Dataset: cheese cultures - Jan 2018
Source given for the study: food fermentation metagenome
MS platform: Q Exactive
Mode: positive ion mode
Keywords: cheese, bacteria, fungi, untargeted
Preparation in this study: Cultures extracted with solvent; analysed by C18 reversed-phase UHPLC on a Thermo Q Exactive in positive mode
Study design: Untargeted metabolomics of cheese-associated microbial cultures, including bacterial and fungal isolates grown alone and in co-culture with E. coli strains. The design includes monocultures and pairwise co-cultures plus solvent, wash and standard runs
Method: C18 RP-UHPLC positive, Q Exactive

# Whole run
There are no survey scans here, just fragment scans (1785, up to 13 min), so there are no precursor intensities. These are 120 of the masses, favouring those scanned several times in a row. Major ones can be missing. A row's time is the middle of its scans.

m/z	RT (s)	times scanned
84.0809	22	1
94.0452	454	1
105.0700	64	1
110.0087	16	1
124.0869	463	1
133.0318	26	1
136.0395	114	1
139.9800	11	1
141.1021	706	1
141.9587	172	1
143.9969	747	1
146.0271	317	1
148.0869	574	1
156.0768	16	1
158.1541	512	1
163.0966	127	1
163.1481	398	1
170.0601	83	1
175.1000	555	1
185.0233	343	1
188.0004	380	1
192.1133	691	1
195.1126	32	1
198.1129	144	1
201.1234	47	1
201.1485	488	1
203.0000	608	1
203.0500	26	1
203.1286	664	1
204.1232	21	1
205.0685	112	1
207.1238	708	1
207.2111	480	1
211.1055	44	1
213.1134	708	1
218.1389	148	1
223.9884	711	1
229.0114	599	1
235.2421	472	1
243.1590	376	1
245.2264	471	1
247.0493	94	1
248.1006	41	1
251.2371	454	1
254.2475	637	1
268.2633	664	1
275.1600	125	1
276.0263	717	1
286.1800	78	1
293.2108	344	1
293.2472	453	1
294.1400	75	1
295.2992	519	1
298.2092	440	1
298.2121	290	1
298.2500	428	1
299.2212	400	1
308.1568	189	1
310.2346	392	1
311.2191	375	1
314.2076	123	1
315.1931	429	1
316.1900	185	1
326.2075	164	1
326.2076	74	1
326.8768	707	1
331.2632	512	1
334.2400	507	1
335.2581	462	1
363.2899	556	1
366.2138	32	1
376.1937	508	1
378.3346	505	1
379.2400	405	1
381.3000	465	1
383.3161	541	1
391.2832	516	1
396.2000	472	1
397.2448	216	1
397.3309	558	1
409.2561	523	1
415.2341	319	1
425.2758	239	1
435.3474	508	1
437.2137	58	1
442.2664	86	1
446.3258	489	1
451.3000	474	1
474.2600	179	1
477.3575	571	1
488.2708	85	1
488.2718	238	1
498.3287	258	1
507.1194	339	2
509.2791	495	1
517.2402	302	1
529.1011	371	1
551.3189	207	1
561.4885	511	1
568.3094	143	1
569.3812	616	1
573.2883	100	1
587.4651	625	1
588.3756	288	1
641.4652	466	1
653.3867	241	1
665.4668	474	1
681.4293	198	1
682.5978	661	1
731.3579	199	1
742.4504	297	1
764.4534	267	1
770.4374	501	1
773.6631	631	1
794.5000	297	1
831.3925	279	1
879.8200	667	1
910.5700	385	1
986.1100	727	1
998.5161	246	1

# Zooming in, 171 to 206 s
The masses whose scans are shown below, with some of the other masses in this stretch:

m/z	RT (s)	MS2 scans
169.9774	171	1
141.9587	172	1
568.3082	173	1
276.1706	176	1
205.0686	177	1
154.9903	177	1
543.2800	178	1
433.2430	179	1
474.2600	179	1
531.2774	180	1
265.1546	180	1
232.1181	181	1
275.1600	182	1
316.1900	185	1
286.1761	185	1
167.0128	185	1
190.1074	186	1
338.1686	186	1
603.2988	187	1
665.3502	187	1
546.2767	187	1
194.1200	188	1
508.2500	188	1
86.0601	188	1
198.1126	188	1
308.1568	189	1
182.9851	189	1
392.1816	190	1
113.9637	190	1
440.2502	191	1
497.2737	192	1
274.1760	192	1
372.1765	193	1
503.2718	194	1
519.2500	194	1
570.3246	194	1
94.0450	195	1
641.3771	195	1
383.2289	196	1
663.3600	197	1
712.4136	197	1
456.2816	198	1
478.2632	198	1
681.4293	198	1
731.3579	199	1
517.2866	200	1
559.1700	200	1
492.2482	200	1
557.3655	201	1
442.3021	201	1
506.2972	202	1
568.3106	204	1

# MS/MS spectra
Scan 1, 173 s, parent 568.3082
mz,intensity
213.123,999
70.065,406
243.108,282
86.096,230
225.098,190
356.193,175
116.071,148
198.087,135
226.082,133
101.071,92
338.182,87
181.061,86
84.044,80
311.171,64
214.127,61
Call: Peaks explained: 356.193 C15H26N5O5+, 213.123 C10H17N2O3+, 86.096 C5H12N+, 70.065 C4H8N+. [M+H]+ of C25H41N7O8; a weak lead is CCC(C)C(NC(=O)C(CC(N)=O)NC(=O)C(N)CCC(N)=O)C(=O)N1CCCC1C(=O)N1CCCC1C(=O)O or something close to it. Confidence 0.52. Class: Polypeptides.
Structure candidates for C25H41N7O8 [M+H]+, most likely first:
- CCC(C)C(NC(=O)C(CC(N)=O)NC(=O)C(N)CCC(N)=O)C(=O)N1CCCC1C(=O)N1CCCC1C(=O)O, p=0.22
- CC(C)CC(NC(=O)C(CC(N)=O)NC(=O)C(N)CCC(N)=O)C(=O)N1CCCC1C(=O)N1CCCC1C(=O)O (in silico), p=0.04
- none of these, p=0.74

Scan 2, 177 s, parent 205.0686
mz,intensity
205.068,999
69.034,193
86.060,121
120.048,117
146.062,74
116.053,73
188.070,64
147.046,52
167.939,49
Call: Best ion formula, uncertain: C6H14NaO6+. This scan alone may not settle the call.

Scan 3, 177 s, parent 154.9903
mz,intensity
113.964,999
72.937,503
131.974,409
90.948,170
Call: Reads as inorganic or metal-containing ion. Confidence 0.80.

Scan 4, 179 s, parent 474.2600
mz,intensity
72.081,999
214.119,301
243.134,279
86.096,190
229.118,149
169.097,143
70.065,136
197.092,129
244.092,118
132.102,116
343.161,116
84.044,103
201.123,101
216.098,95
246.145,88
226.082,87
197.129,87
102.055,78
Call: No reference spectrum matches. Candidate ion formulas, none certain: C25H36N3O6+, score 0.49. Low-mass fragments fit 169.097 C8H13N2O2+, 86.096 C5H12N+, 84.044 C4H6NO+, 72.081 C4H10N+, 70.065 C4H8N+.

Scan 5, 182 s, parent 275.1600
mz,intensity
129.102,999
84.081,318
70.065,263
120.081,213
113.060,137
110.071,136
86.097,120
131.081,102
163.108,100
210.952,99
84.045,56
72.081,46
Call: Peaks explained: 129.102 C6H13N2O+, 120.081 C8H10N+, 84.081 C5H10N+, 70.065 C4H8N+. C12H23N2O5+; most likely C12H22N2O5 as [M+H]+. No structure assigned. Confidence 0.89. Class: Carboxylic acids and derivatives.

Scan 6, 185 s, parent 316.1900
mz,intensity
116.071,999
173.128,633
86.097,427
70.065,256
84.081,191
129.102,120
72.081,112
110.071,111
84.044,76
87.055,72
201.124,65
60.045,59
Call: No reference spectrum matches. No formula scored well. Low-mass fragments fit 129.102 C6H13N2O+, 116.071 C5H10NO2+, 86.097 C5H12N+, 84.081 C5H10N+, 70.065 C4H8N+.

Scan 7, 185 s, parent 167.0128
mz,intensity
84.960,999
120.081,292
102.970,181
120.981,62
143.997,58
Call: Probably not a sample metabolite as such: calcium adduct ion, CaC5H7N2O2+. Confidence 0.86.

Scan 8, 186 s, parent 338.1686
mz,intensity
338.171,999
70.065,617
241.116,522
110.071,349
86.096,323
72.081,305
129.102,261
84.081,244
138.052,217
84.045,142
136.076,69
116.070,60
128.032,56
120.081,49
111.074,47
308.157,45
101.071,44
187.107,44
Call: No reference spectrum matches. No formula scored well. Low-mass fragments fit 110.071 C5H8N3+, 86.096 C5H12N+, 84.081 C5H10N+, 72.081 C4H10N+, 70.065 C4H8N+.

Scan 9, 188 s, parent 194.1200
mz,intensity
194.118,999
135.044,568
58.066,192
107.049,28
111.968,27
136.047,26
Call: Fragments: 135.044 C8H7O2+, 107.049 C7H7O+, 58.066 C3H8N+. C11H16NO2+; most likely C11H15NO2 as [M+H]+. No structure assigned. Confidence 0.87.
Structure candidates for C11H15NO2 [M+H]+, most likely first:
- Butyl 4-aminobenzoate, CCCCOC(=O)c1ccc(N)cc1, p=0.26
- pentyl pyridine-4-carboxylate, CCCCCOC(=O)c1ccncc1, p=0.04
- none of these, p=0.70

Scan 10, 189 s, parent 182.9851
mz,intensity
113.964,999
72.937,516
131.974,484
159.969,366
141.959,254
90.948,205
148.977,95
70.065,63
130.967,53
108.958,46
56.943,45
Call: Reads as inorganic or metal-containing ion. Confidence 0.80.

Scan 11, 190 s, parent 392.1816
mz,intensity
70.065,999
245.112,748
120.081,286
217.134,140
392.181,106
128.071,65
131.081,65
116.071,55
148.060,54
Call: C19H26N3O6+; most likely C19H25N3O6 as [M+H]+. No structure assigned. Confidence 0.77.
Structure candidates for C19H25N3O6 [M+H]+, most likely first:
- Pro-Phe-Glu, O=C(O)CCC(NC(=O)C(Cc1ccccc1)NC(=O)C1CCCN1)C(=O)O, p=0.09
- Pro-Glu-Phe, O=C(O)CCC(NC(=O)C1CCCN1)C(=O)NC(Cc1ccccc1)C(=O)O, p=0.09
- COC(=O)C(CC(=O)O)NC(=O)C1CCCN1C(=O)C(N)Cc1ccccc1 (in silico), p=0.03
- none of these, p=0.79

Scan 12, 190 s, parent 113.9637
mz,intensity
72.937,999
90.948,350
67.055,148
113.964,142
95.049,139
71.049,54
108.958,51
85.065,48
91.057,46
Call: Probably not a sample metabolite as such: iron adduct ion, FeC2H4NO+. Confidence 0.97.

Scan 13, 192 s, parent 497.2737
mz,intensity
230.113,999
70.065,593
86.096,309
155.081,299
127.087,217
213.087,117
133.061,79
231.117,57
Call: Assigned product ions: 230.113 C9H16N3O4+, 86.096 C5H12N+, 70.065 C4H8N+. [M+H]+ of C22H36N6O7; a weak lead is CCC(C)C(NC(=O)C1CCCN1C(=O)CN)C(=O)N1CCCC1C(=O)NC(CC(N)=O)C(=O)O or something close to it. Confidence 0.52. Class: Polypeptides.
Structure candidates for C22H36N6O7 [M+H]+, most likely first:
- CCC(C)C(NC(=O)C1CCCN1C(=O)CN)C(=O)N1CCCC1C(=O)NC(CC(N)=O)C(=O)O, p=0.20
- CC(C)CC(NC(=O)C1CCCN1C(=O)CN)C(=O)N1CCCC1C(=O)NC(CC(N)=O)C(=O)O (in silico), p=0.06
- none of these, p=0.74

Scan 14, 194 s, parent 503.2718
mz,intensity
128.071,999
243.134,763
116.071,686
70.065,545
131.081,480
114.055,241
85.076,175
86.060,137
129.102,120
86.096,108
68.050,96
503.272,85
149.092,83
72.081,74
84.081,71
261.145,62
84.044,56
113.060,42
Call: Fragment formulas: 243.134 C11H19N2O4+, 128.071 C6H10NO2+, 116.071 C5H10NO2+. Tentatively CC(=CC(=O)N(O)CCCC(N)C(=O)OCCC(C)=CC(=O)N(O)CCCC(N)C(=O)O)CCO (C22H38N4O9, [M+H]+). Confidence 0.52. Class: Carboxylic acids and derivatives.
Structure candidates for C22H38N4O9 [M+H]+, most likely first:
- CC(=CC(=O)N(O)CCCC(N)C(=O)OCCC(C)=CC(=O)N(O)CCCC(N)C(=O)O)CCO, p=0.52
- CC(=CC(=O)N(O)CCCC(N)C(=O)NC(CCCN(O)C(=O)C=C(C)CCO)C(=O)O)CCO (in silico), p=0.03
- none of these, p=0.45

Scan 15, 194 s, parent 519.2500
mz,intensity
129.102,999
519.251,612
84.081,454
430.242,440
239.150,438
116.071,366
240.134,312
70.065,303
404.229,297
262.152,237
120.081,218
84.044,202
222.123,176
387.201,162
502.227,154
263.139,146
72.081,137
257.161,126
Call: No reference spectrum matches. Candidate ion formulas, none certain: C22H39N4O8S+, score 0.09. Low-mass fragments fit 129.102 C6H13N2O+, 120.081 C8H10N+, 116.071 C5H10NO2+, 84.081 C5H10N+, 70.065 C4H8N+.

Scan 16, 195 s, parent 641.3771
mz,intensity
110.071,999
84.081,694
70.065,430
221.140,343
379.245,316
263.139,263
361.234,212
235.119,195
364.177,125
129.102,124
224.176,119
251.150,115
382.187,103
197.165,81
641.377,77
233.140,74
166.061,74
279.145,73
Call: Peaks explained: 110.071 C5H8N3+, 84.081 C5H10N+, 70.065 C4H8N+. [M+H]+ of C32H48N8O6; a weak lead is CCC(C)C(NC(=O)C(N)CCCCN)C(=O)NC(Cc1cnc[nH]1)C(=O)N1CCCC1C(=O)NC(Cc1ccccc1)C(=O)O or something close to it. Confidence 0.52. Class: Polypeptides.
Structure candidates for C32H48N8O6 [M+H]+, most likely first:
- CCC(C)C(NC(=O)C(N)CCCCN)C(=O)NC(Cc1cnc[nH]1)C(=O)N1CCCC1C(=O)NC(Cc1ccccc1)C(=O)O, p=0.24
- CC(C)CC(NC(=O)C(N)CCCCN)C(=O)NC(Cc1cnc[nH]1)C(=O)N1CCCC1C(=O)NC(Cc1ccccc1)C(=O)O (in silico), p=0.04
- none of these, p=0.72

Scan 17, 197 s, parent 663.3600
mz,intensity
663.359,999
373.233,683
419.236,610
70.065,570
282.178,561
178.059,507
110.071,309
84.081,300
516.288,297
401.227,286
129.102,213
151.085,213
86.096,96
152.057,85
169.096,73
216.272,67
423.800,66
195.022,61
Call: Elutes with scan 16, and together they fit one molecule, C32H48N8O6, as [M+H]+ there and [M+Na]+ here. [M+Na]+ of C32H48N8O6; a weak lead is CCC(C)C(NC(=O)C(N)CCCCN)C(=O)NC(Cc1cnc[nH]1)C(=O)N1CCCC1C(=O)NC(Cc1ccccc1)C(=O)O or something close to it. Another ion of the same compound would help confirm this. Confidence 0.52.

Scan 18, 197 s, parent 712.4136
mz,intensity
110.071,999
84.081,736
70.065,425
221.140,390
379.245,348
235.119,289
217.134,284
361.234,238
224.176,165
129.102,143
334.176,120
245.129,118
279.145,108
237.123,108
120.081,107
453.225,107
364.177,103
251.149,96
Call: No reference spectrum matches. No formula scored well. Low-mass fragments fit 129.102 C6H13N2O+, 120.081 C8H10N+, 110.071 C5H8N3+, 84.081 C5H10N+, 70.065 C4H8N+.

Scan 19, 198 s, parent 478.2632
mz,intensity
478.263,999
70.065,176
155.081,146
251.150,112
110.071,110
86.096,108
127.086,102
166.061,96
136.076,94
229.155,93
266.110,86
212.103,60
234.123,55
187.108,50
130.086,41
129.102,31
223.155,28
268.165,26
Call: C21H37N5NaO6+; most likely C21H37N5O6 as [M+Na]+. No structure assigned. Another ion of the same compound would help confirm this. Confidence 0.93.

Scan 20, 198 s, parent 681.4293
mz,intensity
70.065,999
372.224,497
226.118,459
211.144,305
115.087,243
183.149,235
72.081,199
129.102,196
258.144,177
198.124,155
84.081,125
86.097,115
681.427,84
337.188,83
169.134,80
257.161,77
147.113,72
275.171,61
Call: Peaks explained: 372.224 C16H30N5O5+, 70.065 C4H8N+. C32H57N8O8+; most likely C32H56N8O8 as [M+H]+. No structure assigned. Confidence 0.98.
Structure candidates for C32H56N8O8 [M+H]+, most likely first:
- CC(C)CC(N)C(=O)N1CCCC1C(=O)NC(C(=O)N1CCCC1C(=O)NC(CCC(N)=O)C(=O)NC(CCCCN)C(=O)O)C(C)C, p=0.08
- CCC(C)C(NC(=O)C1CCCN1C(=O)C(N)C(C)C)C(=O)N1CCCC1C(=O)NC(CCC(N)=O)C(=O)NC(CCCCN)C(=O)O (in silico), p=0.03
- none of these, p=0.89

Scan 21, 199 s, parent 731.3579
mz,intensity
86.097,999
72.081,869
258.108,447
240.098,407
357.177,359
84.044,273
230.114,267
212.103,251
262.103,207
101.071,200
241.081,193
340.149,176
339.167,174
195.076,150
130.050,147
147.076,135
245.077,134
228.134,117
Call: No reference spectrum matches. No formula scored well. Low-mass fragments fit 130.050 C5H8NO3+, 101.071 C4H9N2O+, 86.097 C5H12N+, 84.044 C4H6NO+, 72.081 C4H10N+.

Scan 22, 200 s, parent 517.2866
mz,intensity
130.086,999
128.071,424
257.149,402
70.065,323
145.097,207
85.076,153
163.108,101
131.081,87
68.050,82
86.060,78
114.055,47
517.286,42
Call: Peaks explained: 257.149 C12H21N2O4+, 130.086 C6H12NO2+, 128.071 C6H10NO2+, 70.065 C4H8N+. Best ion formula, uncertain: C23H41N4O9+. Confidence 0.75. Class: Carboxylic acids and derivatives.

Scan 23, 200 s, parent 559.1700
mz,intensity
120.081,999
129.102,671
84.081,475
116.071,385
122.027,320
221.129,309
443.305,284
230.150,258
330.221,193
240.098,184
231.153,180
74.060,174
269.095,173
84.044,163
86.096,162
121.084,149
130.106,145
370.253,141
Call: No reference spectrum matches. No formula scored well. Low-mass fragments fit 129.102 C6H13N2O+, 120.081 C8H10N+, 116.071 C5H10NO2+, 84.081 C5H10N+, 74.060 C3H8NO+.

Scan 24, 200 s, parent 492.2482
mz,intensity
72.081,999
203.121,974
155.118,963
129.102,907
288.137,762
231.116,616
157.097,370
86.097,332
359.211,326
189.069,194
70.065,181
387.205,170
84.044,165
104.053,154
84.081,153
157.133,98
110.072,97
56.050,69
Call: Fragments: 203.121 C9H19N2OS+, 72.081 C4H10N+. C20H38N5O7S+; most likely C20H37N5O7S as [M+H]+. No structure assigned. Confidence 0.96.
Structure candidates for C20H37N5O7S [M+H]+, most likely first:
- CSCCC(NC(=O)C(N)C(C)C)C(=O)NCC(=O)NC(C(=O)NC(CO)C(=O)O)C(C)C (in silico), p=0.15
- none of these, p=0.85

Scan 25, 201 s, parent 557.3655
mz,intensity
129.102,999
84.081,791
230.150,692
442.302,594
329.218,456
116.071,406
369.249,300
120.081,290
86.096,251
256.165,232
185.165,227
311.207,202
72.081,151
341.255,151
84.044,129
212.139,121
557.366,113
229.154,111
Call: [M+H]+ of C26H48N6O7; a weak lead is CCC(C)C(NC(=O)C(NC(=O)C(CCCCN)NC(=O)C(N)C(C)O)C(C)C)C(=O)N1CCCC1C(=O)O or something close to it. Confidence 0.51.
Structure candidates for C26H48N6O7 [M+H]+, most likely first:
- CCC(C)C(NC(=O)C(NC(=O)C(CCCCN)NC(=O)C(N)C(C)O)C(C)C)C(=O)N1CCCC1C(=O)O, p=0.14
- none of these, p=0.86

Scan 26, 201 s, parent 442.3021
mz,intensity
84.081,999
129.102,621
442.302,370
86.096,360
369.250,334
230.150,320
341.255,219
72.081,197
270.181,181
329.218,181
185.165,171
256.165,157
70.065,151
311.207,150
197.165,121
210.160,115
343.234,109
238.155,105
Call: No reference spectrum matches. Candidate ion formulas, none certain: C21H40N5O5+, score 0.84. If right, neutral C21H39N5O5, [M+H]+. Assuming C21H40N5O5+: assigned ions: 129.102 C6H13N2O+, 86.096 C5H12N+, 84.081 C5H10N+.

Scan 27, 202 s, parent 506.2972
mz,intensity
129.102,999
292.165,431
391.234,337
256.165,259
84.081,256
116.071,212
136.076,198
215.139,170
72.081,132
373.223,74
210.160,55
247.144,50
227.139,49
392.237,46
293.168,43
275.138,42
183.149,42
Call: C25H40N5O6+; most likely C25H39N5O6 as [M+H]+. No structure assigned. Confidence 0.99.
Structure candidates for C25H39N5O6 [M+H]+, most likely first:
- CC(C)C(NC(=O)C(CCCCN)NC(=O)C(N)Cc1ccc(O)cc1)C(=O)N1CCCC1C(=O)O (in silico), p=0.22
- none of these, p=0.78

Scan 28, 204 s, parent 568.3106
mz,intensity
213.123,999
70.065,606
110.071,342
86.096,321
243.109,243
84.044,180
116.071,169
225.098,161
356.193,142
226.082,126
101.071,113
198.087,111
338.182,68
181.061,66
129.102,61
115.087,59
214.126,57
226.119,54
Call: Fragment formulas: 213.123 C10H17N2O3+, 110.071 C5H8N3+, 86.096 C5H12N+, 70.065 C4H8N+. [M+H]+ of C25H41N7O8; a weak lead is CCC(C)C(NC(=O)C(CC(N)=O)NC(=O)C(N)CCC(N)=O)C(=O)N1CCCC1C(=O)N1CCCC1C(=O)O or something close to it. Confidence 0.52. Class: Polypeptides.
Structure candidates for C25H41N7O8 [M+H]+, most likely first:
- CCC(C)C(NC(=O)C(CC(N)=O)NC(=O)C(N)CCC(N)=O)C(=O)N1CCCC1C(=O)N1CCCC1C(=O)O, p=0.21
- CC(C)CC(NC(=O)C(CC(N)=O)NC(=O)C(N)CCC(N)=O)C(=O)N1CCCC1C(=O)N1CCCC1C(=O)O (in silico), p=0.04
- none of these, p=0.75

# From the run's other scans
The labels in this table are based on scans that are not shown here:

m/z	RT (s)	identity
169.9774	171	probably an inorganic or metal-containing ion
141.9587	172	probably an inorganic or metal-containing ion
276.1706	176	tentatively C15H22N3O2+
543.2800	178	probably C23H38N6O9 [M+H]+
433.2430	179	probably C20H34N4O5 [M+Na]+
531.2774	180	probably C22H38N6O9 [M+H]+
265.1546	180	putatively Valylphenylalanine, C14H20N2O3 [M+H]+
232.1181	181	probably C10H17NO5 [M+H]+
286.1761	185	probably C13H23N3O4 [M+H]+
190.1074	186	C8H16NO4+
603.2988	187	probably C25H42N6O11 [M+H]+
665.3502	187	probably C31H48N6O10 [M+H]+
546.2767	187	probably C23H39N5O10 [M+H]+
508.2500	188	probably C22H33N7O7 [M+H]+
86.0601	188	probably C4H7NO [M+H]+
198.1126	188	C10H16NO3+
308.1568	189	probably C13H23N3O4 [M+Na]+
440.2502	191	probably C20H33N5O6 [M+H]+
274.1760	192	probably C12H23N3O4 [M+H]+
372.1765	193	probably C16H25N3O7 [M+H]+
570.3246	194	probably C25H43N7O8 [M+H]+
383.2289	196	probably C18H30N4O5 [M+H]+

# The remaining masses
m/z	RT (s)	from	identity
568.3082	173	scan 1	tentatively CCC(C)C(NC(=O)C(CC(N)=O)NC(=O)C(N)CCC(N)=O)C(=O)N1CCCC1C(=O)N1CCCC1C(=O)O or an isomer, C25H41N7O8 [M+H]+
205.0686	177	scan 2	tentatively C6H14NaO6+
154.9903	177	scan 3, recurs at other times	probably an inorganic or metal-containing ion (perhaps background, or a peak's tail)
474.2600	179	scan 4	not assigned
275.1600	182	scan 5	probably C12H22N2O5 [M+H]+
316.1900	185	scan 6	not assigned
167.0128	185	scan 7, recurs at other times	probably a calcium adduct ion (perhaps background, or a peak's tail)
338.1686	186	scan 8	not assigned
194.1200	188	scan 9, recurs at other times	probably C11H15NO2 [M+H]+ (perhaps background, or a peak's tail)
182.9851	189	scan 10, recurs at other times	probably an inorganic or metal-containing ion (perhaps background, or a peak's tail)
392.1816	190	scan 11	probably C19H25N3O6 [M+H]+
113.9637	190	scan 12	probably an iron adduct ion
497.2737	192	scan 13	tentatively CCC(C)C(NC(=O)C1CCCN1C(=O)CN)C(=O)N1CCCC1C(=O)NC(CC(N)=O)C(=O)O or an isomer, C22H36N6O7 [M+H]+
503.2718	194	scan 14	tentatively CC(=CC(=O)N(O)CCCC(N)C(=O)OCCC(C)=CC(=O)N(O)CCCC(N)C(=O)O)CCO, C22H38N4O9 [M+H]+
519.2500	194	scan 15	not assigned
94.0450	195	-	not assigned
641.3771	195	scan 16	tentatively CCC(C)C(NC(=O)C(N)CCCCN)C(=O)NC(Cc1cnc[nH]1)C(=O)N1CCCC1C(=O)NC(Cc1ccccc1)C(=O)O or an isomer, C32H48N8O6 [M+H]+
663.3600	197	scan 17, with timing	probably [M+Na]+ of the molecule that gives 641.3771 (C32H48N8O6)
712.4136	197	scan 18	not assigned
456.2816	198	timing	probably [M+H]+ of the molecule that gives 478.2632 (C21H37N5O6)
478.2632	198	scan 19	probably C21H37N5O6 [M+Na]+
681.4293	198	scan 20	probably C32H56N8O8 [M+H]+
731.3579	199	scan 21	not assigned
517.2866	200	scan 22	tentatively C23H41N4O9+
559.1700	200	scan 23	not assigned
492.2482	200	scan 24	probably C20H37N5O7S [M+H]+
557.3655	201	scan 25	tentatively CCC(C)C(NC(=O)C(NC(=O)C(CCCCN)NC(=O)C(N)C(C)O)C(C)C)C(=O)N1CCCC1C(=O)O or an isomer, C26H48N6O7 [M+H]+
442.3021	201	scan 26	not assigned
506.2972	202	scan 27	probably C25H39N5O6 [M+H]+
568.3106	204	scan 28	tentatively CCC(C)C(NC(=O)C(CC(N)=O)NC(=O)C(N)CCC(N)=O)C(=O)N1CCCC1C(=O)N1CCCC1C(=O)O or an isomer, C25H41N7O8 [M+H]+

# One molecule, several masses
- At 195 s, 2 masses probably come from one molecule, tentatively CCC(C)C(NC(=O)C(N)CCCCN)C(=O)NC(Cc1cnc[nH]1)C(=O)N1CCCC1C(=O)NC(Cc1ccccc1)C(=O)O or an isomer (C32H48N8O6): 641.3771 [M+H]+ and 663.3600 [M+Na]+.
- At 198 s, 2 masses probably come from one molecule, C21H37N5O6: 478.2632 [M+Na]+ and 456.2816 [M+H]+.